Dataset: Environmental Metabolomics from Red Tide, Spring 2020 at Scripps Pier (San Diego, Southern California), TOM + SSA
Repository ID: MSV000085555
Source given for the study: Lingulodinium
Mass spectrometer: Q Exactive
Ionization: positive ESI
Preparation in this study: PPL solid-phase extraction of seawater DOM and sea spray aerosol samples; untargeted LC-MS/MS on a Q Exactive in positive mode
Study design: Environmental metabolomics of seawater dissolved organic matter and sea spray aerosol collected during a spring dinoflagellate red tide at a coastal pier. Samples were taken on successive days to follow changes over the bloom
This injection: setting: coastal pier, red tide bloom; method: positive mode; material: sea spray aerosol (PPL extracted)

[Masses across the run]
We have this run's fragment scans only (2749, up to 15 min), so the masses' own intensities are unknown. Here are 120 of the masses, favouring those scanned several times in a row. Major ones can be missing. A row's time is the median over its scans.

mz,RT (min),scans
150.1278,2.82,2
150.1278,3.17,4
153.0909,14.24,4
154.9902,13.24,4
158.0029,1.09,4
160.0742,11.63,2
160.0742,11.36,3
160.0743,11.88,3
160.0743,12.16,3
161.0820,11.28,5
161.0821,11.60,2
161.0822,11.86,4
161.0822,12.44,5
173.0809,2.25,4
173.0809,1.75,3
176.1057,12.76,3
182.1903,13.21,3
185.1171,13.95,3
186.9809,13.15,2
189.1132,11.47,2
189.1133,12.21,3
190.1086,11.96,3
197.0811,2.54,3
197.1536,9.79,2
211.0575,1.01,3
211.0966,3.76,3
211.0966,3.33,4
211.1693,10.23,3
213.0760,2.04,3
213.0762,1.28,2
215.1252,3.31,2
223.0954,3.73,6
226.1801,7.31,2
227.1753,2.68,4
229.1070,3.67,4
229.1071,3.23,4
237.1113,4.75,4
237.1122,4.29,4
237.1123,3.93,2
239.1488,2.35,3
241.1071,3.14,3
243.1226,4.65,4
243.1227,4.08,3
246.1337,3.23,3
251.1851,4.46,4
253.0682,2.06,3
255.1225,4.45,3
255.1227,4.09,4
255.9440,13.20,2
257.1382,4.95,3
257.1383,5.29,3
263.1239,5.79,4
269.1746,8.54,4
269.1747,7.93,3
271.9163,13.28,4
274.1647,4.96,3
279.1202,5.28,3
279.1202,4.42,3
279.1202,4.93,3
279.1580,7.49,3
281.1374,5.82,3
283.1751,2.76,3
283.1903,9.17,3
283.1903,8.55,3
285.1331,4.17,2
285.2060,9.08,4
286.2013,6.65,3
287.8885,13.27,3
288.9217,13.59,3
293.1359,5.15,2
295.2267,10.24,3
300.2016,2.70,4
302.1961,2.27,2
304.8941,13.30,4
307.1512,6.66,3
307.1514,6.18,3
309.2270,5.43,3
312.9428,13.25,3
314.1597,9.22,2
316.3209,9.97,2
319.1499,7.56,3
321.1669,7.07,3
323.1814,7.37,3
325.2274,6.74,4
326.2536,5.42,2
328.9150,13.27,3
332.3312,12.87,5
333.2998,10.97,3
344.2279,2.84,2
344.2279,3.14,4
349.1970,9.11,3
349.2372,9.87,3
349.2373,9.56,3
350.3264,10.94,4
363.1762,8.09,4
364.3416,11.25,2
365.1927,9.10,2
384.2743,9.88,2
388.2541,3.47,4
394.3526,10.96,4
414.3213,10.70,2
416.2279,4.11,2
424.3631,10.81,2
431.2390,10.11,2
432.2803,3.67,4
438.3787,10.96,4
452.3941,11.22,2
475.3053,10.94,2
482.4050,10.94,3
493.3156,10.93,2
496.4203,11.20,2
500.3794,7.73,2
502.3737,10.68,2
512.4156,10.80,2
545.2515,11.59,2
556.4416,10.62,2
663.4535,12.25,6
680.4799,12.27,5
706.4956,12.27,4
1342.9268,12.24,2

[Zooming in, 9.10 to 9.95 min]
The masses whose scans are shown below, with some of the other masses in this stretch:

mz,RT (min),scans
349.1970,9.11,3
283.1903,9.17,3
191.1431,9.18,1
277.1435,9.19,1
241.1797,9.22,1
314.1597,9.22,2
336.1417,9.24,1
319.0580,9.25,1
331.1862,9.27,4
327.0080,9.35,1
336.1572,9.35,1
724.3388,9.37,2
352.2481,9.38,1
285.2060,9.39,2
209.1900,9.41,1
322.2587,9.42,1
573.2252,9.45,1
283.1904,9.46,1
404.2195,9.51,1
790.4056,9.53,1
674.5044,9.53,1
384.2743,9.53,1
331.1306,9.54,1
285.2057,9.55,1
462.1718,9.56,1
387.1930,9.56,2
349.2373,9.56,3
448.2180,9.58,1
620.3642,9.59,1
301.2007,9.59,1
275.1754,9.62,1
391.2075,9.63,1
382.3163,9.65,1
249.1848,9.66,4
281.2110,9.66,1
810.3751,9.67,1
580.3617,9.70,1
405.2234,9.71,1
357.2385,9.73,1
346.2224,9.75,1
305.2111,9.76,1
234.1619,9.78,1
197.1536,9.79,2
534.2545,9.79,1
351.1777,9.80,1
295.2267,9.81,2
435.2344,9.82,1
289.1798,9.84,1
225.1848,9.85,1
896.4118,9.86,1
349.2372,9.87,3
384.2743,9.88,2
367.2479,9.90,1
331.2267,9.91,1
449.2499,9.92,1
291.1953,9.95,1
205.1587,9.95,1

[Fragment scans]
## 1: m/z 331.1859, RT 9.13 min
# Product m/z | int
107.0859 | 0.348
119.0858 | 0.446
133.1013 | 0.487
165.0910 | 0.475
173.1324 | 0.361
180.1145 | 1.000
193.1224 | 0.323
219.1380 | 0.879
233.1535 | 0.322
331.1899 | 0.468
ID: Best ion formula, uncertain: C15H27N2O6+. Another ion of the same compound would help confirm this.
Peak formulas, by exact mass:
107.0859: C8H11+
119.0858: C9H11+
165.0910: C10H13O2+
173.1324: C13H17+
180.1145: C11H16O2+•
193.1224: C12H17O2+
219.1380: C14H19O2+
331.1899: C15H27N2O6+ precursor

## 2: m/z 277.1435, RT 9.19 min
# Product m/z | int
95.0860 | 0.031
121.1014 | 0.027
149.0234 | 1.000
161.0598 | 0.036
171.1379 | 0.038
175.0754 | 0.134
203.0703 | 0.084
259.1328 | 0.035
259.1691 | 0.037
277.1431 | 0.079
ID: Composition C16H21O4+; not identified further.
Peak formulas, by exact mass:
149.0234: C8H5O3+
175.0754: C11H11O2+
203.0703: C12H11O3+
277.1431: C16H21O4+ precursor

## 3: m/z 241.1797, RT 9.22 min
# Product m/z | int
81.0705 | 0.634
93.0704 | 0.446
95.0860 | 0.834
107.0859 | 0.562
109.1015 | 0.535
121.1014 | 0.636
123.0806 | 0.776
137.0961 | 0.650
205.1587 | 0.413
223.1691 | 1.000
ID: Composition C14H25O3+; not identified further.
Peak formulas, by exact mass:
81.0705: C6H9+
93.0704: C7H9+
95.0860: C7H11+
107.0859: C8H11+
109.1015: C8H13+
205.1587: C14H21O+
223.1691: C14H23O2+

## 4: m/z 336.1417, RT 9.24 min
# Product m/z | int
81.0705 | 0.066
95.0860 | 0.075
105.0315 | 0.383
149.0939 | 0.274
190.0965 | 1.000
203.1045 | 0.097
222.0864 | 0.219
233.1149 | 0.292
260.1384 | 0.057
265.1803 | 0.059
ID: C15H23NNaO6+; most likely C15H23NO6 as [M+Na]+. No structure assigned.
Peak formulas, by exact mass:
81.0705: C6H9+
95.0860: C7H11+
105.0315: C5H6NaO+
203.1045: C11H16NaO2+
233.1149: C12H18NaO3+

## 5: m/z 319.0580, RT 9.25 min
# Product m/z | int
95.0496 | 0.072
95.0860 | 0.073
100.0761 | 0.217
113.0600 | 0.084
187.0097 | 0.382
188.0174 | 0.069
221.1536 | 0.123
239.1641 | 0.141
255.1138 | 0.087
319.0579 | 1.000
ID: Best ion formula, uncertain: C10H20N2NaO2S3+.
Ranked candidates for C10H20N2O2S3 [M+Na]+:
CCN(CC)C(=O)SSSC(=O)N(CC)CC (in silico): 0.07
CCN(CC)C(=S)OSOC(=S)N(CC)CC (in silico): 0.03
not listed: 0.90
Peak formulas, by exact mass:
95.0496: C6H7O+
95.0860: C7H11+
100.0761: C5H10NO+
113.0600: C6H9O2+
188.0174: C5H11NNaOS2+
255.1138: C10H20N2NaO2S+
319.0579: C10H20N2NaO2S3+ precursor

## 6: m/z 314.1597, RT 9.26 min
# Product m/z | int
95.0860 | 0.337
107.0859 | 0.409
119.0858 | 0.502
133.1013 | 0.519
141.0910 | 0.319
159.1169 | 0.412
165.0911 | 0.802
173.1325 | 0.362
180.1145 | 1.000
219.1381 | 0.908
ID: Comes out with scan 4, and together they fit one molecule, C15H23NO6, as [M+Na]+ there and [M+H]+ here. The ion is then C15H24NO6+.
Peak formulas, by exact mass:
95.0860: C7H11+
107.0859: C8H11+
119.0858: C9H11+
141.0910: C8H13O2+
159.1169: C12H15+
165.0911: C10H13O2+
173.1325: C13H17+
180.1145: C11H16O2+•
219.1381: C14H19O2+

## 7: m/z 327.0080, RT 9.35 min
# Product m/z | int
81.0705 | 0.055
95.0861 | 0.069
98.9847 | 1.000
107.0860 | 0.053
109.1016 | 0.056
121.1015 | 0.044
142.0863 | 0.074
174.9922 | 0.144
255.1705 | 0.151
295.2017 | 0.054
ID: C9H19Cl3O4P+; most likely C9H18Cl3O4P as [M+H]+. No structure assigned.

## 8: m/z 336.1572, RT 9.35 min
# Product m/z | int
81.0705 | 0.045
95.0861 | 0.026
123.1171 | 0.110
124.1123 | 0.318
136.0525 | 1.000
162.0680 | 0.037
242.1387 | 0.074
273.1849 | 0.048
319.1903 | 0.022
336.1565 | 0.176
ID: Best ion formula, uncertain: C15H27ClNO5+.
Ranked candidates for C15H26ClNO5 [M+H]+:
CC1(C)CC(OC(=O)CCC(=O)O)CC(C)(C)N1OCCCl (in silico): 0.15
not listed: 0.85
Peak formulas, by exact mass:
81.0705: C6H9+
123.1171: C9H15+
124.1123: C8H14N+
136.0525: C5H11ClNO+
242.1387: C12H20NO4+
336.1565: C15H27ClNO5+ precursor

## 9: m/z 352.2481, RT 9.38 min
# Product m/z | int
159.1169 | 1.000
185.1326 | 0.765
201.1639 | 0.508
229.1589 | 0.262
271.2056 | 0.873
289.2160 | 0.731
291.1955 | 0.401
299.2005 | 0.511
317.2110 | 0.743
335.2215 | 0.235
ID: C20H34NO4+; most likely C20H30O4 as [M+NH4]+. No structure assigned.
Peak formulas, by exact mass:
159.1169: C12H15+
185.1326: C14H17+
201.1639: C15H21+
271.2056: C19H27O+
289.2160: C19H29O2+
291.1955: C18H27O3+
299.2005: C20H27O2+
317.2110: C20H29O3+
335.2215: C20H31O4+

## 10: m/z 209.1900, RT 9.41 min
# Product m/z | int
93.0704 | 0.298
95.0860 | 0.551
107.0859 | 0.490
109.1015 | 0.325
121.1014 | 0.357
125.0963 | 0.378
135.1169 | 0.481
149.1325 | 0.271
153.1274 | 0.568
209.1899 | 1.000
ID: Composition C14H25O+; not identified further.
Peak formulas, by exact mass:
93.0704: C7H9+
95.0860: C7H11+
107.0859: C8H11+
109.1015: C8H13+
125.0963: C8H13O+
149.1325: C11H17+
153.1274: C10H17O+
209.1899: C14H25O+ precursor

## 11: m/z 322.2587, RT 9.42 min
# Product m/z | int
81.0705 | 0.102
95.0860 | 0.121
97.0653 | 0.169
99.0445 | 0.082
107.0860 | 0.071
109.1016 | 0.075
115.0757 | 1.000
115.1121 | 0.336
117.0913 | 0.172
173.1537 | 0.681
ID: C16H36NO5+; most likely C16H32O5 as [M+NH4]+. No structure assigned.
Peak formulas, by exact mass:
81.0705: C6H9+
95.0860: C7H11+
97.0653: C6H9O+
99.0445: C5H7O2+
107.0860: C8H11+
109.1016: C8H13+
115.0757: C6H11O2+
115.1121: C7H15O+
117.0913: C6H13O2+
173.1537: C10H21O2+

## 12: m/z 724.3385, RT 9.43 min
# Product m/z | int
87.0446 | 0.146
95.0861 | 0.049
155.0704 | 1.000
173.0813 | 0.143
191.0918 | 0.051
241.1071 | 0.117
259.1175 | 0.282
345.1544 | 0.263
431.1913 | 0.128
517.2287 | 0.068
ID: C32H54NO17+; most likely C32H50O17 as [M+NH4]+. No structure assigned. Likely class: Carboxylic acids and derivatives.
Ranked candidates for C32H50O17 [M+NH4]+:
CC(O)CC(=O)OC(C)CC(=O)OC(C)CC(=O)OC(C)CC(=O)OC(C)CC(=O)OC(C)CC(=O)OC(C)CC(=O)OC(C)CC(=O)O (in silico): 0.24
not listed: 0.76
Peak formulas, by exact mass:
87.0446: C4H7O2+
95.0861: C7H11+
155.0704: C8H11O3+
173.0813: C8H13O4+
191.0918: C8H15O5+
241.1071: C12H17O5+
259.1175: C12H19O6+
345.1544: C16H25O8+
431.1913: C20H31O10+
517.2287: C24H37O12+

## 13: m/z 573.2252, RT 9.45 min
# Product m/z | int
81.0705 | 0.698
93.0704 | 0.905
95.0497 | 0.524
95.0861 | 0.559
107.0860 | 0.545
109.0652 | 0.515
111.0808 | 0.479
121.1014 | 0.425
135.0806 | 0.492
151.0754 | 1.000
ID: Fragments with one fitting formula: 111.0808 C7H11O+, 109.0652 C7H9O+, 107.0860 C8H11+, 95.0861 C7H11+, 95.0497 C6H7O+, 93.0704 C7H9+, 81.0705 C6H9+.

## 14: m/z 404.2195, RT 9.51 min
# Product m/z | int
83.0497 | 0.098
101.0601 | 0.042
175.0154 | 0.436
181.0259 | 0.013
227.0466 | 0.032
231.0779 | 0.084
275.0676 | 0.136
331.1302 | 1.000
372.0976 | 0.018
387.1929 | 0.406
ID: Likely metal adduct ion.

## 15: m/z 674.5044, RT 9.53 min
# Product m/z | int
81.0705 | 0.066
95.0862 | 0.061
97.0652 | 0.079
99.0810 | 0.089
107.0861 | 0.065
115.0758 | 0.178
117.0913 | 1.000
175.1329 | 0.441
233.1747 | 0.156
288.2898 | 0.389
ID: Composition C33H72NO12+; not identified further.
Peak formulas, by exact mass:
81.0705: C6H9+
95.0862: C7H11+
97.0652: C6H9O+
99.0810: C6H11O+
107.0861: C8H11+
115.0758: C6H11O2+
117.0913: C6H13O2+
175.1329: C9H19O3+
233.1747: C12H25O4+
288.2898: C17H38NO2+

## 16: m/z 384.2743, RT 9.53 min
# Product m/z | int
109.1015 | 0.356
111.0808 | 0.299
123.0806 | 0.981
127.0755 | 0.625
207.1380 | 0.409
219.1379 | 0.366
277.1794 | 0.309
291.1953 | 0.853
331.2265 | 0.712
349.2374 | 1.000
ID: C21H38NO5+; most likely C21H34O5 as [M+NH4]+. No structure assigned.
Peak formulas, by exact mass:
109.1015: C8H13+
111.0808: C7H11O+
127.0755: C7H11O2+
207.1380: C13H19O2+
291.1953: C18H27O3+
331.2265: C21H31O3+
349.2374: C21H33O4+

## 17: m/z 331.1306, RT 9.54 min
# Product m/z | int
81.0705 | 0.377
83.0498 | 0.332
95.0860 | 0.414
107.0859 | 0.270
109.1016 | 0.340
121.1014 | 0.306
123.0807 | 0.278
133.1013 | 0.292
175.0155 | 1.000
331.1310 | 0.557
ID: Best ion formula, uncertain: C17H24KO4+. Another ion of the same compound would help confirm this.
Peak formulas, by exact mass:
81.0705: C6H9+
83.0498: C5H7O+
95.0860: C7H11+
107.0859: C8H11+
109.1016: C8H13+
175.0155: C8H8KO2+
331.1310: C17H24KO4+ precursor

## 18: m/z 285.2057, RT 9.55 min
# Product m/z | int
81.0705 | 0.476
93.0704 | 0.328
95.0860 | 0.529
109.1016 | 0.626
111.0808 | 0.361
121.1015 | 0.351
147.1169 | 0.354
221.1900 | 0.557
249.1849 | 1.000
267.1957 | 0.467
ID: Composition C16H29O4+; not identified further.
Peak formulas, by exact mass:
81.0705: C6H9+
93.0704: C7H9+
95.0860: C7H11+
109.1016: C8H13+
111.0808: C7H11O+
221.1900: C15H25O+
249.1849: C16H25O2+
267.1957: C16H27O3+

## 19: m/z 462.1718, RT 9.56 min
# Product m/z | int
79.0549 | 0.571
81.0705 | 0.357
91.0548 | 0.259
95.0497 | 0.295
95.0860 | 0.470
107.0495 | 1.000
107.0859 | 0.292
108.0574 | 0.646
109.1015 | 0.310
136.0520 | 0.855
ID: Fragments with one fitting formula: 109.1015 C8H13+, 107.0859 C8H11+, 107.0495 C7H7O+, 95.0860 C7H11+, 95.0497 C6H7O+, 91.0548 C7H7+. Commonly read as 91.0548 (benzyl or tropylium), though other structures fit.

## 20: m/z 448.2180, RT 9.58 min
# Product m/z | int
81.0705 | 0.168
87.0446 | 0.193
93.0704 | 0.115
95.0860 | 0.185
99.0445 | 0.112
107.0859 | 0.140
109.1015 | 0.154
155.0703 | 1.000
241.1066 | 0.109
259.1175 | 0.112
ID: [M+NH4]+ of C20H30O10; a weak lead is CC1CC(=O)OC(C)CC(=O)OC(C)CC(=O)OC(C)CC(=O)OC(C)CC(=O)O1 or something close to it. A better scan would help confirm this.
Ranked candidates for C20H30O10 [M+NH4]+:
CC1CC(=O)OC(C)CC(=O)OC(C)CC(=O)OC(C)CC(=O)OC(C)CC(=O)O1: 0.37
not listed: 0.63
Peak formulas, by exact mass:
81.0705: C6H9+
87.0446: C4H7O2+
93.0704: C7H9+
95.0860: C7H11+
99.0445: C5H7O2+
107.0859: C8H11+
109.1015: C8H13+
155.0703: C8H11O3+
241.1066: C12H17O5+
259.1175: C12H19O6+

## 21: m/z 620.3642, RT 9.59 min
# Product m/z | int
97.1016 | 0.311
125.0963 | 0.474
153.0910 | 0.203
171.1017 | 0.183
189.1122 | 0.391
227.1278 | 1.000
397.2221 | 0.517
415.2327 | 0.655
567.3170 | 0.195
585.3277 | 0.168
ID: Best ion formula, uncertain: C30H54NO12+.
Peak formulas, by exact mass:
97.1016: C7H13+
125.0963: C8H13O+
153.0910: C9H13O2+
171.1017: C9H15O3+
189.1122: C9H17O4+
227.1278: C12H19O4+
397.2221: C21H33O7+
415.2327: C21H35O8+
567.3170: C30H47O10+
585.3277: C30H49O11+

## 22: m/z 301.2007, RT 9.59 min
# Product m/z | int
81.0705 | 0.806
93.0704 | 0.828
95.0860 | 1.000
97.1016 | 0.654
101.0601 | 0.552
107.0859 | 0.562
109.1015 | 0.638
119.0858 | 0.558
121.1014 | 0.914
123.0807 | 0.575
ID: C16H29O5+; most likely C16H28O5 as [M+H]+. No structure assigned.
Peak formulas, by exact mass:
81.0705: C6H9+
93.0704: C7H9+
95.0860: C7H11+
97.1016: C7H13+
101.0601: C5H9O2+
107.0859: C8H11+
109.1015: C8H13+
119.0858: C9H11+

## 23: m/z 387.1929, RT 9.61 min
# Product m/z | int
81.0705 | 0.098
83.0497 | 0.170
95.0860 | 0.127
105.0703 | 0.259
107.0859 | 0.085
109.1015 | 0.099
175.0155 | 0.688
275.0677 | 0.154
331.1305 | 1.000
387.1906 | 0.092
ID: Best ion formula, uncertain: C21H32KO4+. Another ion of the same compound would help confirm this.
Peak formulas, by exact mass:
81.0705: C6H9+
83.0497: C5H7O+
95.0860: C7H11+
105.0703: C8H9+
107.0859: C8H11+
109.1015: C8H13+
175.0155: C8H8KO2+
275.0677: C13H16KO4+
331.1305: C17H24KO4+
387.1906: C21H32KO4+ precursor

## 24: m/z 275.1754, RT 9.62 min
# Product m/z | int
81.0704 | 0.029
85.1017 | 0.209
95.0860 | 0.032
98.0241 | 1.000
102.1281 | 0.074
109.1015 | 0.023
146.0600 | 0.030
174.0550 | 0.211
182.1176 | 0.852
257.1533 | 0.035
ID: C16H23N2O2+; most likely C16H22N2O2 as [M+H]+. No structure assigned. Likely class: Benzene and substituted derivatives.
Peak formulas, by exact mass:
85.1017: C6H13+
98.0241: C4H4NO2+
102.1281: C6H16N+
174.0550: C10H8NO2+
182.1176: C10H16NO2+

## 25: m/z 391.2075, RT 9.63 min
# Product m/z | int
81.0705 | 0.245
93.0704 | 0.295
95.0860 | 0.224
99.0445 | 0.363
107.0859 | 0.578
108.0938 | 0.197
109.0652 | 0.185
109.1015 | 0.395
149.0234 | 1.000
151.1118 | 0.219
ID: Best ion formula, uncertain: C17H31N2O8+. The call may need more than this one scan.
Peak formulas, by exact mass:
81.0705: C6H9+
93.0704: C7H9+
95.0860: C7H11+
99.0445: C5H7O2+
107.0859: C8H11+
109.0652: C7H9O+
109.1015: C8H13+
149.0234: C8H5O3+
151.1118: C10H15O+

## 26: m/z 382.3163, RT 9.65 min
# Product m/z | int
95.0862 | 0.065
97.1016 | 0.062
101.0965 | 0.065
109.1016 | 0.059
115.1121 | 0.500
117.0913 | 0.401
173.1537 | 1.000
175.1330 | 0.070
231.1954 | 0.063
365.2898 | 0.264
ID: C19H44NO6+; most likely C19H40O6 as [M+NH4]+. No structure assigned.
Ranked candidates for C19H40O6 [M+NH4]+:
5,8,11,14-tetramethyl-4,7,10,13,16-pentaoxaicosan-2-ol, CCCCOCC(C)OCC(C)OCC(C)OCC(C)OCC(C)O: 0.47
CCCCOC(C)COC(C)COC(C)COC(C)COC(C)CO: 0.11
CC(C)COC(C)COC(C)COC(C)COC(C)COC(C)CO: 0.09
not listed: 0.33
Peak formulas, by exact mass:
95.0862: C7H11+
97.1016: C7H13+
101.0965: C6H13O+
109.1016: C8H13+
115.1121: C7H15O+
117.0913: C6H13O2+
173.1537: C10H21O2+
175.1330: C9H19O3+
365.2898: C19H41O6+

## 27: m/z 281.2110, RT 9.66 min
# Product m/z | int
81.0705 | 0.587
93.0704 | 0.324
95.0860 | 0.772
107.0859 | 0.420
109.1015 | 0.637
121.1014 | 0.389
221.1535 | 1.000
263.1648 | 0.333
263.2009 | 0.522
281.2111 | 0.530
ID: Composition C17H29O3+; not identified further.
Peak formulas, by exact mass:
81.0705: C6H9+
93.0704: C7H9+
95.0860: C7H11+
107.0859: C8H11+
109.1015: C8H13+
221.1535: C14H21O2+
263.2009: C17H27O2+
281.2111: C17H29O3+ precursor

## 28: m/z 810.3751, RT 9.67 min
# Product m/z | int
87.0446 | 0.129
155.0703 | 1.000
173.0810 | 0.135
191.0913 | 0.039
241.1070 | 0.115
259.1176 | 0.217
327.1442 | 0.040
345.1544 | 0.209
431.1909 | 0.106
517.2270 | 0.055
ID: Likely CC(O)CC(=O)OC(C)CC(=O)OC(C)CC(=O)OC(C)CC(=O)OC(C)CC(=O)OC(C)CC(=O)OC(C)CC(=O)OC(C)CC(=O)OC(C)CC(=O)O (C36H56O19, [M+NH4]+).
Ranked candidates for C36H56O19 [M+NH4]+:
CC(O)CC(=O)OC(C)CC(=O)OC(C)CC(=O)OC(C)CC(=O)OC(C)CC(=O)OC(C)CC(=O)OC(C)CC(=O)OC(C)CC(=O)OC(C)CC(=O)O: 0.75
not listed: 0.25
Peak formulas, by exact mass:
87.0446: C4H7O2+
155.0703: C8H11O3+
173.0810: C8H13O4+
241.1070: C12H17O5+
259.1176: C12H19O6+
327.1442: C16H23O7+
345.1544: C16H25O8+
431.1909: C20H31O10+

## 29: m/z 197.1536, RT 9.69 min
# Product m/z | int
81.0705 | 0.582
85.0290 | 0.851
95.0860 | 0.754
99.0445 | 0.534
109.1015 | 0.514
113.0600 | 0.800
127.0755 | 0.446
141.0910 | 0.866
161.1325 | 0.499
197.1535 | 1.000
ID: Composition C12H21O2+; not identified further.
Peak formulas, by exact mass:
81.0705: C6H9+
85.0290: C4H5O2+
95.0860: C7H11+
99.0445: C5H7O2+
109.1015: C8H13+
113.0600: C6H9O2+
127.0755: C7H11O2+
141.0910: C8H13O2+
161.1325: C12H17+
197.1535: C12H21O2+ precursor

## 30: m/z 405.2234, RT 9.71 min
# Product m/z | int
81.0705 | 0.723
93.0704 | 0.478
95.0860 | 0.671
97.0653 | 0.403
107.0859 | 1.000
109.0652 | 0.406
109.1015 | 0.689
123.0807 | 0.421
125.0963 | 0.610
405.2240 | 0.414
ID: Best ion formula, uncertain: C21H34NaO6+. Another ion of the same compound would help confirm this.
Peak formulas, by exact mass:
81.0705: C6H9+
93.0704: C7H9+
95.0860: C7H11+
97.0653: C6H9O+
107.0859: C8H11+
109.0652: C7H9O+
109.1015: C8H13+
125.0963: C8H13O+
405.2240: C21H34NaO6+ precursor

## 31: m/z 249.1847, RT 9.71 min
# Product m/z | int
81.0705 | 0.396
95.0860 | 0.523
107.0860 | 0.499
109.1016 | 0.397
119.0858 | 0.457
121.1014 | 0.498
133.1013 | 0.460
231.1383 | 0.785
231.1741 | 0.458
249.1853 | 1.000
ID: Composition C16H25O2+; not identified further.
Peak formulas, by exact mass:
81.0705: C6H9+
95.0860: C7H11+
107.0860: C8H11+
109.1016: C8H13+
119.0858: C9H11+
231.1741: C16H23O+
249.1853: C16H25O2+ precursor

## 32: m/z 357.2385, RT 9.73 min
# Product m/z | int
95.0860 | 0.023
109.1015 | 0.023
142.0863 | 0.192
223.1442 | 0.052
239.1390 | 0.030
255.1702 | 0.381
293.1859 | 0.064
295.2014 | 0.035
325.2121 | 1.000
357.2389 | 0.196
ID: C18H33N2O5+; most likely C18H32N2O5 as [M+H]+. No structure assigned.
Peak formulas, by exact mass:
142.0863: C7H12NO2+
223.1442: C12H19N2O2+
255.1702: C13H23N2O3+
293.1859: C16H25N2O3+
325.2121: C17H29N2O4+
357.2389: C18H33N2O5+ precursor

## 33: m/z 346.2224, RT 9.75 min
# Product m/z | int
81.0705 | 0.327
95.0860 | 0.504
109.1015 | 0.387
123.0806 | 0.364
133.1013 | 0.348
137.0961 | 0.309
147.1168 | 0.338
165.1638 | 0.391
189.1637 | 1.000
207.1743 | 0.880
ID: Composition C17H32NO6+; not identified further.
Peak formulas, by exact mass:
81.0705: C6H9+
95.0860: C7H11+
109.1015: C8H13+
165.1638: C12H21+
189.1637: C14H21+
207.1743: C14H23O+

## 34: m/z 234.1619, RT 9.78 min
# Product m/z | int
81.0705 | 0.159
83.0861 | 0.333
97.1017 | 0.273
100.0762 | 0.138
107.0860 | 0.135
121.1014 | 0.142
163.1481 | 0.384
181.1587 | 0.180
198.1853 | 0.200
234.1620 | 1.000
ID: Best ion formula, uncertain: C12H25ClNO+.
Peak formulas, by exact mass:
81.0705: C6H9+
83.0861: C6H11+
97.1017: C7H13+
100.0762: C5H10NO+
107.0860: C8H11+
198.1853: C12H24NO+
234.1620: C12H25ClNO+ precursor

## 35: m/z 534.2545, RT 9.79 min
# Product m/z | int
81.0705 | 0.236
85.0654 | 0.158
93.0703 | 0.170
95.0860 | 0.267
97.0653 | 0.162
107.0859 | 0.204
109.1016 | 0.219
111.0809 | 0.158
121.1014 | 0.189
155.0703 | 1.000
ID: C24H40NO12+; most likely C24H36O12 as [M+NH4]+. No structure assigned.
Ranked candidates for C24H36O12 [M+NH4]+:
CC1CC(=O)OC(C)CC(=O)OC(C)CC(=O)OC(C)CC(=O)OC(C)CC(=O)OC(C)CC(=O)O1: 0.26
not listed: 0.74
Peak formulas, by exact mass:
81.0705: C6H9+
85.0654: C5H9O+
93.0703: C7H9+
95.0860: C7H11+
97.0653: C6H9O+
107.0859: C8H11+
109.1016: C8H13+
111.0809: C7H11O+
155.0703: C8H11O3+

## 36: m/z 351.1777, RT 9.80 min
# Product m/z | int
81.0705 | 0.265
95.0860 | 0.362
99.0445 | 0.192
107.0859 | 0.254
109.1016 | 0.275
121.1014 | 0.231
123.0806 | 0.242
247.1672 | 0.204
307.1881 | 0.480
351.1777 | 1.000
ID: C17H28NaO6+; most likely C17H28O6 as [M+Na]+. No structure assigned.
Peak formulas, by exact mass:
81.0705: C6H9+
95.0860: C7H11+
99.0445: C5H7O2+
107.0859: C8H11+
109.1016: C8H13+
247.1672: C14H24NaO2+
307.1881: C16H28NaO4+
351.1777: C17H28NaO6+ precursor

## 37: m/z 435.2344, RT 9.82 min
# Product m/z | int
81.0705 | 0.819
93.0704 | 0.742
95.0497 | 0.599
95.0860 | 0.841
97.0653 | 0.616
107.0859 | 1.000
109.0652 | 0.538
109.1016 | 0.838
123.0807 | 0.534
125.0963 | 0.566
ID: Best ion formula, uncertain: C22H36NaO7+. Another ion of the same compound would help confirm this.
Peak formulas, by exact mass:
81.0705: C6H9+
93.0704: C7H9+
95.0497: C6H7O+
95.0860: C7H11+
97.0653: C6H9O+
107.0859: C8H11+
109.0652: C7H9O+
109.1016: C8H13+
125.0963: C8H13O+

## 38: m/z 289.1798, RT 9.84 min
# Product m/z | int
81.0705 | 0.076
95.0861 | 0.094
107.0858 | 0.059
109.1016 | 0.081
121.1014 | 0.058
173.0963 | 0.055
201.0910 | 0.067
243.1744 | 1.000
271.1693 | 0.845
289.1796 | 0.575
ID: C18H25O3+; most likely C18H24O3 as [M+H]+. No structure assigned.
Peak formulas, by exact mass:
81.0705: C6H9+
95.0861: C7H11+
107.0858: C8H11+
109.1016: C8H13+
173.0963: C12H13O+
201.0910: C13H13O2+
243.1744: C17H23O+
271.1693: C18H23O2+
289.1796: C18H25O3+ precursor

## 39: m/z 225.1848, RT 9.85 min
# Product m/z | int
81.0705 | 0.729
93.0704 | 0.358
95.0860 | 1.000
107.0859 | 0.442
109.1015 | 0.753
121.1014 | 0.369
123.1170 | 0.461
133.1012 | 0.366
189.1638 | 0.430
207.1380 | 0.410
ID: Composition C14H25O2+; not identified further.
Peak formulas, by exact mass:
81.0705: C6H9+
93.0704: C7H9+
95.0860: C7H11+
107.0859: C8H11+
109.1015: C8H13+
123.1170: C9H15+
189.1638: C14H21+

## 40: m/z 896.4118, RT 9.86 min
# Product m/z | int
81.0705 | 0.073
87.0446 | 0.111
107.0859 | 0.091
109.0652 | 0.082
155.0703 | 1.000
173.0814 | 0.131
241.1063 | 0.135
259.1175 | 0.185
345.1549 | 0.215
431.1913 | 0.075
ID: Tentatively CC(O)CC(=O)OC(C)CC(=O)OC(C)CC(=O)OC(C)CC(=O)OC(C)CC(=O)OC(C)CC(=O)OC(C)CC(=O)OC(C)CC(=O)OC(C)CC(=O)OC(C)CC(=O)O (C40H62O21, [M+NH4]+).
Ranked candidates for C40H62O21 [M+NH4]+:
CC(O)CC(=O)OC(C)CC(=O)OC(C)CC(=O)OC(C)CC(=O)OC(C)CC(=O)OC(C)CC(=O)OC(C)CC(=O)OC(C)CC(=O)OC(C)CC(=O)OC(C)CC(=O)O: 0.55
not listed: 0.45
Peak formulas, by exact mass:
81.0705: C6H9+
87.0446: C4H7O2+
107.0859: C8H11+
109.0652: C7H9O+
155.0703: C8H11O3+
173.0814: C8H13O4+
259.1175: C12H19O6+
345.1549: C16H25O8+
431.1913: C20H31O10+

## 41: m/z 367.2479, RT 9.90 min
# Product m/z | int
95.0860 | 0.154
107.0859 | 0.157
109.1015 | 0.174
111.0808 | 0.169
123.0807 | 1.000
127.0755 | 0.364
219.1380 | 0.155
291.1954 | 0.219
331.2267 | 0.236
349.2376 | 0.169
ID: Composition C21H35O5+; not identified further.
Peak formulas, by exact mass:
95.0860: C7H11+
107.0859: C8H11+
109.1015: C8H13+
111.0808: C7H11O+
127.0755: C7H11O2+
219.1380: C14H19O2+
291.1954: C18H27O3+
331.2267: C21H31O3+
349.2376: C21H33O4+

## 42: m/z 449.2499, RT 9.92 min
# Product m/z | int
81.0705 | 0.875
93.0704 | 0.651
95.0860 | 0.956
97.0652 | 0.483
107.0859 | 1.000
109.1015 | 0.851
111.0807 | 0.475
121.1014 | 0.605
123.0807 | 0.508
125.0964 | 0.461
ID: Fragments with one fitting formula: 125.0964 C8H13O+, 111.0807 C7H11O+, 109.1015 C8H13+, 107.0859 C8H11+, 97.0652 C6H9O+, 95.0860 C7H11+, 93.0704 C7H9+, 81.0705 C6H9+.

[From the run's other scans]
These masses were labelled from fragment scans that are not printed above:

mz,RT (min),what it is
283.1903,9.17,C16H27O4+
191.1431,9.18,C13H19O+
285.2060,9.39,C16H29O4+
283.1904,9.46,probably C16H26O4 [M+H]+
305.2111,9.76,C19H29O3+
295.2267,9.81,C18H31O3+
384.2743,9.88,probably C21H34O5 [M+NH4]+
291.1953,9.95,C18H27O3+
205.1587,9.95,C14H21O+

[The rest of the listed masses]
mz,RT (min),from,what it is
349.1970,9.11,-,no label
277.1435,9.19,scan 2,C16H21O4+
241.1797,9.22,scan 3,C14H25O3+
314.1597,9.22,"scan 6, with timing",probably [M+H]+ of the molecule that gives 336.1417 (C15H23NO6)
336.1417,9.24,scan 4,probably C15H23NO6 [M+Na]+
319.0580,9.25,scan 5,tentatively C10H20N2NaO2S3+
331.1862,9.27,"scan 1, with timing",probably [M+NH4]+ of the molecule that gives 336.1417 (C15H23NO6)
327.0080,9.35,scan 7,probably C9H18Cl3O4P [M+H]+
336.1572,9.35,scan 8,tentatively C15H27ClNO5+
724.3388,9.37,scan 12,probably C32H50O17 [M+NH4]+
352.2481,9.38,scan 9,probably C20H30O4 [M+NH4]+
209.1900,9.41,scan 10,C14H25O+
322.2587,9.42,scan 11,probably C16H32O5 [M+NH4]+
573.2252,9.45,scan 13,no label
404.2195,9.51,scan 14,probably a metal adduct ion
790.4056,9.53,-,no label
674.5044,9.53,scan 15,C33H72NO12+
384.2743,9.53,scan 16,probably C21H34O5 [M+NH4]+
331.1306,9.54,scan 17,tentatively C17H24KO4+
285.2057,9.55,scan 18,C16H29O4+
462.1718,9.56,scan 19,no label
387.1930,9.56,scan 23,tentatively C21H32KO4+
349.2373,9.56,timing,probably [M+H-H2O]+ of the molecule that gives 384.2743 (C21H34O5)
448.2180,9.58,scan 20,"tentatively CC1CC(=O)OC(C)CC(=O)OC(C)CC(=O)OC(C)CC(=O)OC(C)CC(=O)O1 or an isomer, C20H30O10 [M+NH4]+, usually a lab contaminant"
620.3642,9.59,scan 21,tentatively C30H54NO12+
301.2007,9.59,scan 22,probably C16H28O5 [M+H]+
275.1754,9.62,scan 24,probably C16H22N2O2 [M+H]+
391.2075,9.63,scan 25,tentatively C17H31N2O8+
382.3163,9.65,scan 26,probably C19H40O6 [M+NH4]+
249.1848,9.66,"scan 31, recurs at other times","C16H25O2+ (perhaps background, or a peak's tail)"
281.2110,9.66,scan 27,C17H29O3+
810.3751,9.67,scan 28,"likely CC(O)CC(=O)OC(C)CC(=O)OC(C)CC(=O)OC(C)CC(=O)OC(C)CC(=O)OC(C)CC(=O)OC(C)CC(=O)OC(C)CC(=O)OC(C)CC(=O)O, C36H56O19 [M+NH4]+, usually a lab contaminant"
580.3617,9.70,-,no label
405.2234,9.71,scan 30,tentatively C21H34NaO6+
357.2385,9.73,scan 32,probably C18H32N2O5 [M+H]+
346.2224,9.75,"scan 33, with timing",probably [M+NH4]+ of the molecule that gives 351.1777 (C17H28O6)
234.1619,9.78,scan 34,tentatively C12H25ClNO+
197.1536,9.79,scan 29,C12H21O2+
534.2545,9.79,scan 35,probably C24H36O12 [M+NH4]+
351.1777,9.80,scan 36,probably C17H28O6 [M+Na]+
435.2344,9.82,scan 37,tentatively C22H36NaO7+
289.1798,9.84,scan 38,probably C18H24O3 [M+H]+
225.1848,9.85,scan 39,C14H25O2+
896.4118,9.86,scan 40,"tentatively CC(O)CC(=O)OC(C)CC(=O)OC(C)CC(=O)OC(C)CC(=O)OC(C)CC(=O)OC(C)CC(=O)OC(C)CC(=O)OC(C)CC(=O)OC(C)CC(=O)OC(C)CC(=O)O, C40H62O21 [M+NH4]+"
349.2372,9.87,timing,probably [M+H-H2O]+ of the molecule that gives 384.2743 (C21H34O5)
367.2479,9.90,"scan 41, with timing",probably [M+H]+ of the molecule that gives 384.2743 (C21H34O5)
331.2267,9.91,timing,probably [M+H-2H2O]+ of the molecule that gives 384.2743 (C21H34O5)
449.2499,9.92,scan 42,no label

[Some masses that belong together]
- At 9.24 min, 3 masses probably come from one molecule, C15H23NO6: 336.1417 [M+Na]+, 314.1597 [M+H]+ and 331.1862 [M+NH4]+.
- At 9.53 min, 2 masses probably come from one molecule, C21H34O5: 384.2743 [M+NH4]+ and 349.2373 [M+H-H2O]+.
- At 9.80 min, 2 masses probably come from one molecule, C17H28O6: 351.1777 [M+Na]+ and 346.2224 [M+NH4]+.
- At 9.88 min, 4 masses probably come from one molecule, C21H34O5: 384.2743 [M+NH4]+, 367.2479 [M+H]+, 349.2372 [M+H-H2O]+ and 331.2267 [M+H-2H2O]+.